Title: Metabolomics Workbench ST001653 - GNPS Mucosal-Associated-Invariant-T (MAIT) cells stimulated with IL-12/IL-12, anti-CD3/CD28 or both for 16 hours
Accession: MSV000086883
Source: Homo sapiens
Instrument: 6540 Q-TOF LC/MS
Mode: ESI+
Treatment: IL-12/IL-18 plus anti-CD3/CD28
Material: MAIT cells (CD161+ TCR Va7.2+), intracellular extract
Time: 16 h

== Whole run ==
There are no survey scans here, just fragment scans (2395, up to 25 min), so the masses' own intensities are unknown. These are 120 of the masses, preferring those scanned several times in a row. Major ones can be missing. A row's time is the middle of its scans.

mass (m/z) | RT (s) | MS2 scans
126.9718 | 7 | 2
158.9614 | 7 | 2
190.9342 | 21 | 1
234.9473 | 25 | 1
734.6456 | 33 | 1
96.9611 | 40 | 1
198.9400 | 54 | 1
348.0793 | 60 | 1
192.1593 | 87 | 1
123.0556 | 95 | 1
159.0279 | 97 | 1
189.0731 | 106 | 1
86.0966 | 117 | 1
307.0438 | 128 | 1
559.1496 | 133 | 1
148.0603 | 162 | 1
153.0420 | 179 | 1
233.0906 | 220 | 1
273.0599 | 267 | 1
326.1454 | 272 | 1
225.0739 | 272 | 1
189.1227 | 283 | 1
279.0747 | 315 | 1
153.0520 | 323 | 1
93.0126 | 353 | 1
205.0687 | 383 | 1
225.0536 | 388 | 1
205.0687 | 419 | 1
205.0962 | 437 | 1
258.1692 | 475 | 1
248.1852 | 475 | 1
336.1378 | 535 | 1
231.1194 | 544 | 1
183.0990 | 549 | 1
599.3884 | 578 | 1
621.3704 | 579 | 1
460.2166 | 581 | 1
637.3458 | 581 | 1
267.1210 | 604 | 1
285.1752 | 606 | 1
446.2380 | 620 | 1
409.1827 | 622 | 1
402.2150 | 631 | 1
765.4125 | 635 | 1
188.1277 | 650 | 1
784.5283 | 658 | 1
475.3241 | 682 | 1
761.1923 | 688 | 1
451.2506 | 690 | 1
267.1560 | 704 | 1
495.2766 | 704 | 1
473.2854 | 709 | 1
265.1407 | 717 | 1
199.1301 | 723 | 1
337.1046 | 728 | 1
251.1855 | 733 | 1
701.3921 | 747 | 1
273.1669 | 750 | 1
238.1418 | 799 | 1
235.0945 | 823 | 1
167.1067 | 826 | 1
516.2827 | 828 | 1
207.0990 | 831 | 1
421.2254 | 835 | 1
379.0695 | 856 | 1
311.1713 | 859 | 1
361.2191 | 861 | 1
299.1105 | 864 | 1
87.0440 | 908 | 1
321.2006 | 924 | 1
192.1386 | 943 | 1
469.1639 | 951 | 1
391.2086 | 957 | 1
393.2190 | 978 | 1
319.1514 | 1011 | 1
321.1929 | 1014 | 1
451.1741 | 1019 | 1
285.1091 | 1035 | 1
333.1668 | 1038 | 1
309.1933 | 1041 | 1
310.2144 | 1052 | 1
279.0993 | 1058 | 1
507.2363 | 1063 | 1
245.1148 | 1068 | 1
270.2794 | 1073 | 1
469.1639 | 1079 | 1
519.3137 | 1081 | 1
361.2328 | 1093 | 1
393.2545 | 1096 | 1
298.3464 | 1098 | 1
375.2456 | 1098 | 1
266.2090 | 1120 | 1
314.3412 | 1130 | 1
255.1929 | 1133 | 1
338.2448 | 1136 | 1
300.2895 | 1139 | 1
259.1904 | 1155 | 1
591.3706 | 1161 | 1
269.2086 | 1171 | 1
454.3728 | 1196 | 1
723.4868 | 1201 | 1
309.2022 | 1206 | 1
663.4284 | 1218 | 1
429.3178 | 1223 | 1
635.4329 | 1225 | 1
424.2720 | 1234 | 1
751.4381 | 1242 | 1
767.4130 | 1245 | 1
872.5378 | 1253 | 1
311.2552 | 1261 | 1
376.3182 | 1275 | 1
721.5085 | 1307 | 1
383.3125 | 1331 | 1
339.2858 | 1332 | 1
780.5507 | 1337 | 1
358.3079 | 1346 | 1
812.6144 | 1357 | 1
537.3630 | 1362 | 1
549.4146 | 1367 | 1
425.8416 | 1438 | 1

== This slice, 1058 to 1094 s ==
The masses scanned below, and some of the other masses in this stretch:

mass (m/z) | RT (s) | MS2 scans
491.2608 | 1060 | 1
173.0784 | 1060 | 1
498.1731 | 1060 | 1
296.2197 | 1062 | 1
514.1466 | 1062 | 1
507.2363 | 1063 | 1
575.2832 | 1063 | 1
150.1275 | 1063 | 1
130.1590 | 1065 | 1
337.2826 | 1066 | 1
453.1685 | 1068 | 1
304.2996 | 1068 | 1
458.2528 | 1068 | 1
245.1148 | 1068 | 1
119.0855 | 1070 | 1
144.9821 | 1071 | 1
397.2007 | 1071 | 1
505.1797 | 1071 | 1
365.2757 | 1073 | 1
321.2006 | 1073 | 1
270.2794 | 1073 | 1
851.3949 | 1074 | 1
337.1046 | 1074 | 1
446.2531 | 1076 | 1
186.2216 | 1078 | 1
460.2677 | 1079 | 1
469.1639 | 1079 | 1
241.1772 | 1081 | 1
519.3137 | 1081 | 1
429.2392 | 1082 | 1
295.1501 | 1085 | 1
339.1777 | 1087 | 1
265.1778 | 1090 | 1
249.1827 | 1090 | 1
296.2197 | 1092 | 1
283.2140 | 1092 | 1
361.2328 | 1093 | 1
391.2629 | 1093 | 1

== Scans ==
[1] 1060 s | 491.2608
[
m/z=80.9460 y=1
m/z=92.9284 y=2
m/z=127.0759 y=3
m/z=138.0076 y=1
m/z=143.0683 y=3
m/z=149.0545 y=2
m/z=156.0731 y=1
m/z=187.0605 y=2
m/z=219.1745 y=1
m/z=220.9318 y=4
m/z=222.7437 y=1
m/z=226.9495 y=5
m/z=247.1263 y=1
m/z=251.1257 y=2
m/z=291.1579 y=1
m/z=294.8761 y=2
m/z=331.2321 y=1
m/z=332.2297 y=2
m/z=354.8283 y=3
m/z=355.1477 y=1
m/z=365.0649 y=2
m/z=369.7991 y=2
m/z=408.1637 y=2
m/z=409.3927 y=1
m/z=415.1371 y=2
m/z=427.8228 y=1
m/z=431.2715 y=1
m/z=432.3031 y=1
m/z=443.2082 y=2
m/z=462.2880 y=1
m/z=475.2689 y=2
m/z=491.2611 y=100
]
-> Assigned product ions: 187.0605 C8H11O5+, 143.0683 C5H12NaO3+, 127.0759 C7H11O2+. Ion formula probably C25H40NaO8+.

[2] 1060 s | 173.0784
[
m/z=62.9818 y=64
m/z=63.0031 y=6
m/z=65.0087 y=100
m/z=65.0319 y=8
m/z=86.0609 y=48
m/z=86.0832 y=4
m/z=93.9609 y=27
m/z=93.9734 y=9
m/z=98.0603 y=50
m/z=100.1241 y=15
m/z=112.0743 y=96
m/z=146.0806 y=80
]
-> By mass alone: 98.0603 C5H8NO+.

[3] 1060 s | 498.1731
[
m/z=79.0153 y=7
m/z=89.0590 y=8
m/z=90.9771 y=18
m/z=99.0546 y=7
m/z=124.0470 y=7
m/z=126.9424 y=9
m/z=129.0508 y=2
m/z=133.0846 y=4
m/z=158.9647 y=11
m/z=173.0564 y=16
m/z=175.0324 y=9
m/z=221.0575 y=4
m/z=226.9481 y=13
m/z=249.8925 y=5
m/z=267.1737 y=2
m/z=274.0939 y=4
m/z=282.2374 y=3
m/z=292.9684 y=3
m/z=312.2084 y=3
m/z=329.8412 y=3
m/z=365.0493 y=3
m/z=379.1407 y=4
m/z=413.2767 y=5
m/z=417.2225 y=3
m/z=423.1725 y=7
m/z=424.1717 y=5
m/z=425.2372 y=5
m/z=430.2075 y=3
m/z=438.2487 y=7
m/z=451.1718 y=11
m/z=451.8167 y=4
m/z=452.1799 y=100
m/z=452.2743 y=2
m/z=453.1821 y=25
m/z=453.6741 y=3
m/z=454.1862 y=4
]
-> By mass alone: 99.0546 C4H7N2O+, 89.0590 C4H9O2+.

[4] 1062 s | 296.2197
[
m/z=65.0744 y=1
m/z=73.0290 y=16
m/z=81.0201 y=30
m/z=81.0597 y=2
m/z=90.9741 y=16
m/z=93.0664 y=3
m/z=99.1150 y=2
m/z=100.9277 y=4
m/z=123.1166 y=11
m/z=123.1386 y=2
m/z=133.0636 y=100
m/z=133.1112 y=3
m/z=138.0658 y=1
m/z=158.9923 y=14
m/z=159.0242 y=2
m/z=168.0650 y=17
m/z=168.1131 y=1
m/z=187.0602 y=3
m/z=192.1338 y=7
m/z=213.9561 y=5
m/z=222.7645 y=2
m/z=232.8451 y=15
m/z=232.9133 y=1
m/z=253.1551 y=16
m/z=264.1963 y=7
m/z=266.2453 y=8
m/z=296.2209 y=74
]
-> By mass alone: 73.0290 C3H5O2+.

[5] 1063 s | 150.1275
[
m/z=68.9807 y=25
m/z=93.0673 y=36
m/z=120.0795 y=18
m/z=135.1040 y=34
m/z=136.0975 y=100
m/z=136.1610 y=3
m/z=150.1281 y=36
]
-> Ion formula probably C10H16N+. Some main peaks are unassigned, so the spectrum may be mixed.

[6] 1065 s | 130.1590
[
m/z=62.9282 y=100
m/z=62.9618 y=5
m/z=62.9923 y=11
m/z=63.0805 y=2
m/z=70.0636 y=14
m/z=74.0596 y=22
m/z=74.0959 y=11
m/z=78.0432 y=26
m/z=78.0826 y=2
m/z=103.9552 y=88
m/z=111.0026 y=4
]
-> Ion formula probably C8H20N+. A better scan would help confirm this. Some main peaks are unassigned, so the spectrum may be mixed.

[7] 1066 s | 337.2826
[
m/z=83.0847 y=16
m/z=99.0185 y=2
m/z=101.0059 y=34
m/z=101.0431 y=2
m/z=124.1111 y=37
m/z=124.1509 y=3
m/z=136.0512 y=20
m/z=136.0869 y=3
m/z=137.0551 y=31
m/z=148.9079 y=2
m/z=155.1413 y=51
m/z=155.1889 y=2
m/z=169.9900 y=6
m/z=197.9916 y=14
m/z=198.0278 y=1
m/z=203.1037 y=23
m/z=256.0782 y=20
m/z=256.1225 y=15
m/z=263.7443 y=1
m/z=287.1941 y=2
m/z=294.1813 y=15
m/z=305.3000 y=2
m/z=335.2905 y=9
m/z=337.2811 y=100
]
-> By mass alone: 124.1111 C8H14N+, 83.0847 C6H11+.

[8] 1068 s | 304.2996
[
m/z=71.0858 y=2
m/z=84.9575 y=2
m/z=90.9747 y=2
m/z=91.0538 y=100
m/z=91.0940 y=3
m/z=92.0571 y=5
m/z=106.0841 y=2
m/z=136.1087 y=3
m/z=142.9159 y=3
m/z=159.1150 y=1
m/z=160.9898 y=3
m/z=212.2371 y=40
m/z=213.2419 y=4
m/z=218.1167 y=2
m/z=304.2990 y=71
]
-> Benzododecinium, CCCCCCCCCCCC[N+](C)(C)Cc1ccccc1 or a close isomer (C21H38N, [M]+). (p = 0.90) Class: Benzene and substituted derivatives. A better scan would help confirm this.

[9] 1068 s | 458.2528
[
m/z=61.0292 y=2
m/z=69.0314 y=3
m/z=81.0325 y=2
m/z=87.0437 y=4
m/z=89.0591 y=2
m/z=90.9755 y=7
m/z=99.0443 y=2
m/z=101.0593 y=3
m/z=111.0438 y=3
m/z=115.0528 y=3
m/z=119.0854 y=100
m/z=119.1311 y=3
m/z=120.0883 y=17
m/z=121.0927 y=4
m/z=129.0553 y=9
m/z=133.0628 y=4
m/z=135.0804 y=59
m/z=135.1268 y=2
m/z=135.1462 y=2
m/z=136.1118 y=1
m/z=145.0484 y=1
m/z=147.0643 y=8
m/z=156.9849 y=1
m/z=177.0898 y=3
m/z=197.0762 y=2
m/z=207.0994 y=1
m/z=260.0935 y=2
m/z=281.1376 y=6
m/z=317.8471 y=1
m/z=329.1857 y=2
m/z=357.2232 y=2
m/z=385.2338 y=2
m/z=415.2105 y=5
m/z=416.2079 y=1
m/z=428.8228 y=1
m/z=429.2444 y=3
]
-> By mass alone: 129.0553 C6H9O3+, 119.0854 C9H11+.

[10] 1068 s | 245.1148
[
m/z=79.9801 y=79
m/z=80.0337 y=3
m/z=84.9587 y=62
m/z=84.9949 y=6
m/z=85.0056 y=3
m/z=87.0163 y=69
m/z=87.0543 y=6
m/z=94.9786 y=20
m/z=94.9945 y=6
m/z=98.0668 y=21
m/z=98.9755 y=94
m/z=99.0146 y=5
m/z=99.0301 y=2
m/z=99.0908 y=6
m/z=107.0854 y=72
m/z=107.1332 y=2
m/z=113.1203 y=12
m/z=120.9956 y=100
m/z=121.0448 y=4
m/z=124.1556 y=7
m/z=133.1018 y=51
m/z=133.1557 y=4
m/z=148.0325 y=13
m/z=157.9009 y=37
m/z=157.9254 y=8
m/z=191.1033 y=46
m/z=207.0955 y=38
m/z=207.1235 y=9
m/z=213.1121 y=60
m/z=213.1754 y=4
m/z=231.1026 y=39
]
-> By mass alone: 133.1018 C10H13+, 107.0854 C8H11+, 99.0908 C5H11N2+.

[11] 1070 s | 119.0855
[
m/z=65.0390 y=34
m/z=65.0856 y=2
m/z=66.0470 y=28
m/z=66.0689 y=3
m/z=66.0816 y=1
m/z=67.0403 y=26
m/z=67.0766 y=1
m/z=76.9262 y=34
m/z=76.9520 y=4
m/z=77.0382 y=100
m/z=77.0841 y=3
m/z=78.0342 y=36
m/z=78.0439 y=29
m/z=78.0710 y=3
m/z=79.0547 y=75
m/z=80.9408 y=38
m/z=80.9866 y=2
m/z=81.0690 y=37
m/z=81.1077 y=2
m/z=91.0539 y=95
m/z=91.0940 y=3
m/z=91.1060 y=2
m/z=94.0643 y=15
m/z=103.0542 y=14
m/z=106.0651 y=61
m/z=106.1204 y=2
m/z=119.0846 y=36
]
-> Fragment formulas: 91.0539 C7H7+, 79.0547 C6H7+, 77.0382 C6H5+. Ion formula C9H11+; adduct and structure open. (p = 0.96)

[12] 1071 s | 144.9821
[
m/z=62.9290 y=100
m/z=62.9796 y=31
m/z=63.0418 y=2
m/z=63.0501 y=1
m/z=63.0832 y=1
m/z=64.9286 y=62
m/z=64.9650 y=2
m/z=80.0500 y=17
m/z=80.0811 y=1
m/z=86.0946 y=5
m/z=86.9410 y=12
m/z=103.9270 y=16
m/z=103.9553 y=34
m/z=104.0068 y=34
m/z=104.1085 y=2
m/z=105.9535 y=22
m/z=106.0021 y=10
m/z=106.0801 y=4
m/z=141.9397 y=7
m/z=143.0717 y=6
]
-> Likely inorganic or metal-containing ion. (p = 0.80)

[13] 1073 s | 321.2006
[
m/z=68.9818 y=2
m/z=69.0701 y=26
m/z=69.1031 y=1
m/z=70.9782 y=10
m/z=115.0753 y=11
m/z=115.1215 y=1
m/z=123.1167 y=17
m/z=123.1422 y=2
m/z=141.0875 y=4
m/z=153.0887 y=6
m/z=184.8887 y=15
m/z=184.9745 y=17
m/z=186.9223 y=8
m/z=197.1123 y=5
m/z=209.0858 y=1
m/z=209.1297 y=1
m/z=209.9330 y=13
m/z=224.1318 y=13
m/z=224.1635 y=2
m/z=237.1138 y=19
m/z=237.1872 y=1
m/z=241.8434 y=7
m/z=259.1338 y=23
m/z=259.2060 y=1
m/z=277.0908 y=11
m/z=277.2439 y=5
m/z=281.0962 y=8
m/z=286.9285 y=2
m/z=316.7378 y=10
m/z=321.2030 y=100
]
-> By mass alone: 123.1167 C9H15+, 69.0701 C5H9+.

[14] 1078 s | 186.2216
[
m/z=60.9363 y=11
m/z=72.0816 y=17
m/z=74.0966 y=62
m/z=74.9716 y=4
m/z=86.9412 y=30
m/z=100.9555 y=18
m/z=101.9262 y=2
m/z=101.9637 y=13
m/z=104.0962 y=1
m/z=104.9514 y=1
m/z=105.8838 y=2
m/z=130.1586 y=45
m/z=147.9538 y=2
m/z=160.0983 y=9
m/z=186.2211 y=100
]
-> Assigned product ions: 130.1586 C8H20N+, 74.0966 C4H12N+, 72.0816 C4H10N+. Ion formula C12H28N+; adduct and structure open. (p = 1.00) Class: Organonitrogen compounds.

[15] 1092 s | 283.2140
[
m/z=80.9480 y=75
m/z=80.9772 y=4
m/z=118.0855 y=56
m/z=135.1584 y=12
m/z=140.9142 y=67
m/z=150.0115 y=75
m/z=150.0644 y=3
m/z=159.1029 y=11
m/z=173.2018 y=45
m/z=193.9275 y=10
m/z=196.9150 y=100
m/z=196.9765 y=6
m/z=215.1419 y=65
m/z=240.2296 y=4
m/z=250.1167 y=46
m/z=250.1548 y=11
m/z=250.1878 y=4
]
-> By mass alone: 173.2018 C10H25N2+, 118.0855 C5H12NO2+.

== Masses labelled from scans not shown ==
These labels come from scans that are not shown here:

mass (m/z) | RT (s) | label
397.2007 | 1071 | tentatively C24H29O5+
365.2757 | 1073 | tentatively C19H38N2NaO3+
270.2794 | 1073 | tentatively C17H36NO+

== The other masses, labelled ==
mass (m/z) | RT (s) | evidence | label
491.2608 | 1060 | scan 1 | tentatively C25H40NaO8+
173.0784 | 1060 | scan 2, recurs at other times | unknown (perhaps background, or a peak's tail)
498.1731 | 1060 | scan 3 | unknown
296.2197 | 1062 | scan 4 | unknown
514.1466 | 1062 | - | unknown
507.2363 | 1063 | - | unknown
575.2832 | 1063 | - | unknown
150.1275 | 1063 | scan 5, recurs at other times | tentatively C10H16N+ (the spectrum may be mixed) (perhaps background, or a peak's tail)
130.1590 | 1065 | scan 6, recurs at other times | tentatively C8H20N+ (the spectrum may be mixed) (perhaps background, or a peak's tail)
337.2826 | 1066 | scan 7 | unknown
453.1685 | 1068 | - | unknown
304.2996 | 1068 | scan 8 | likely Benzododecinium or an isomer, C21H38N [M]+, usually a lab contaminant
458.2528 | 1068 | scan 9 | unknown
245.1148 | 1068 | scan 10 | unknown
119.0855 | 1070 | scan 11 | C9H11+
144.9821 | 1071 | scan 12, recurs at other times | probably an inorganic or metal-containing ion (perhaps background, or a peak's tail)
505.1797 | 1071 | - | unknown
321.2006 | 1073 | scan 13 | unknown
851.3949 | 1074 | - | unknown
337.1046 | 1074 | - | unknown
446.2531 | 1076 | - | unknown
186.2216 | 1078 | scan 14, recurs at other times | C12H28N+ (perhaps background, or a peak's tail)
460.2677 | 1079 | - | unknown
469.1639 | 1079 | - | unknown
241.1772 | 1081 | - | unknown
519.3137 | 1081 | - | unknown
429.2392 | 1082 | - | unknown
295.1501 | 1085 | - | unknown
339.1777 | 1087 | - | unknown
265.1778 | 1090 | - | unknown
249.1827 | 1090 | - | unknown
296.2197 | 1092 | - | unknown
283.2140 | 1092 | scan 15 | unknown
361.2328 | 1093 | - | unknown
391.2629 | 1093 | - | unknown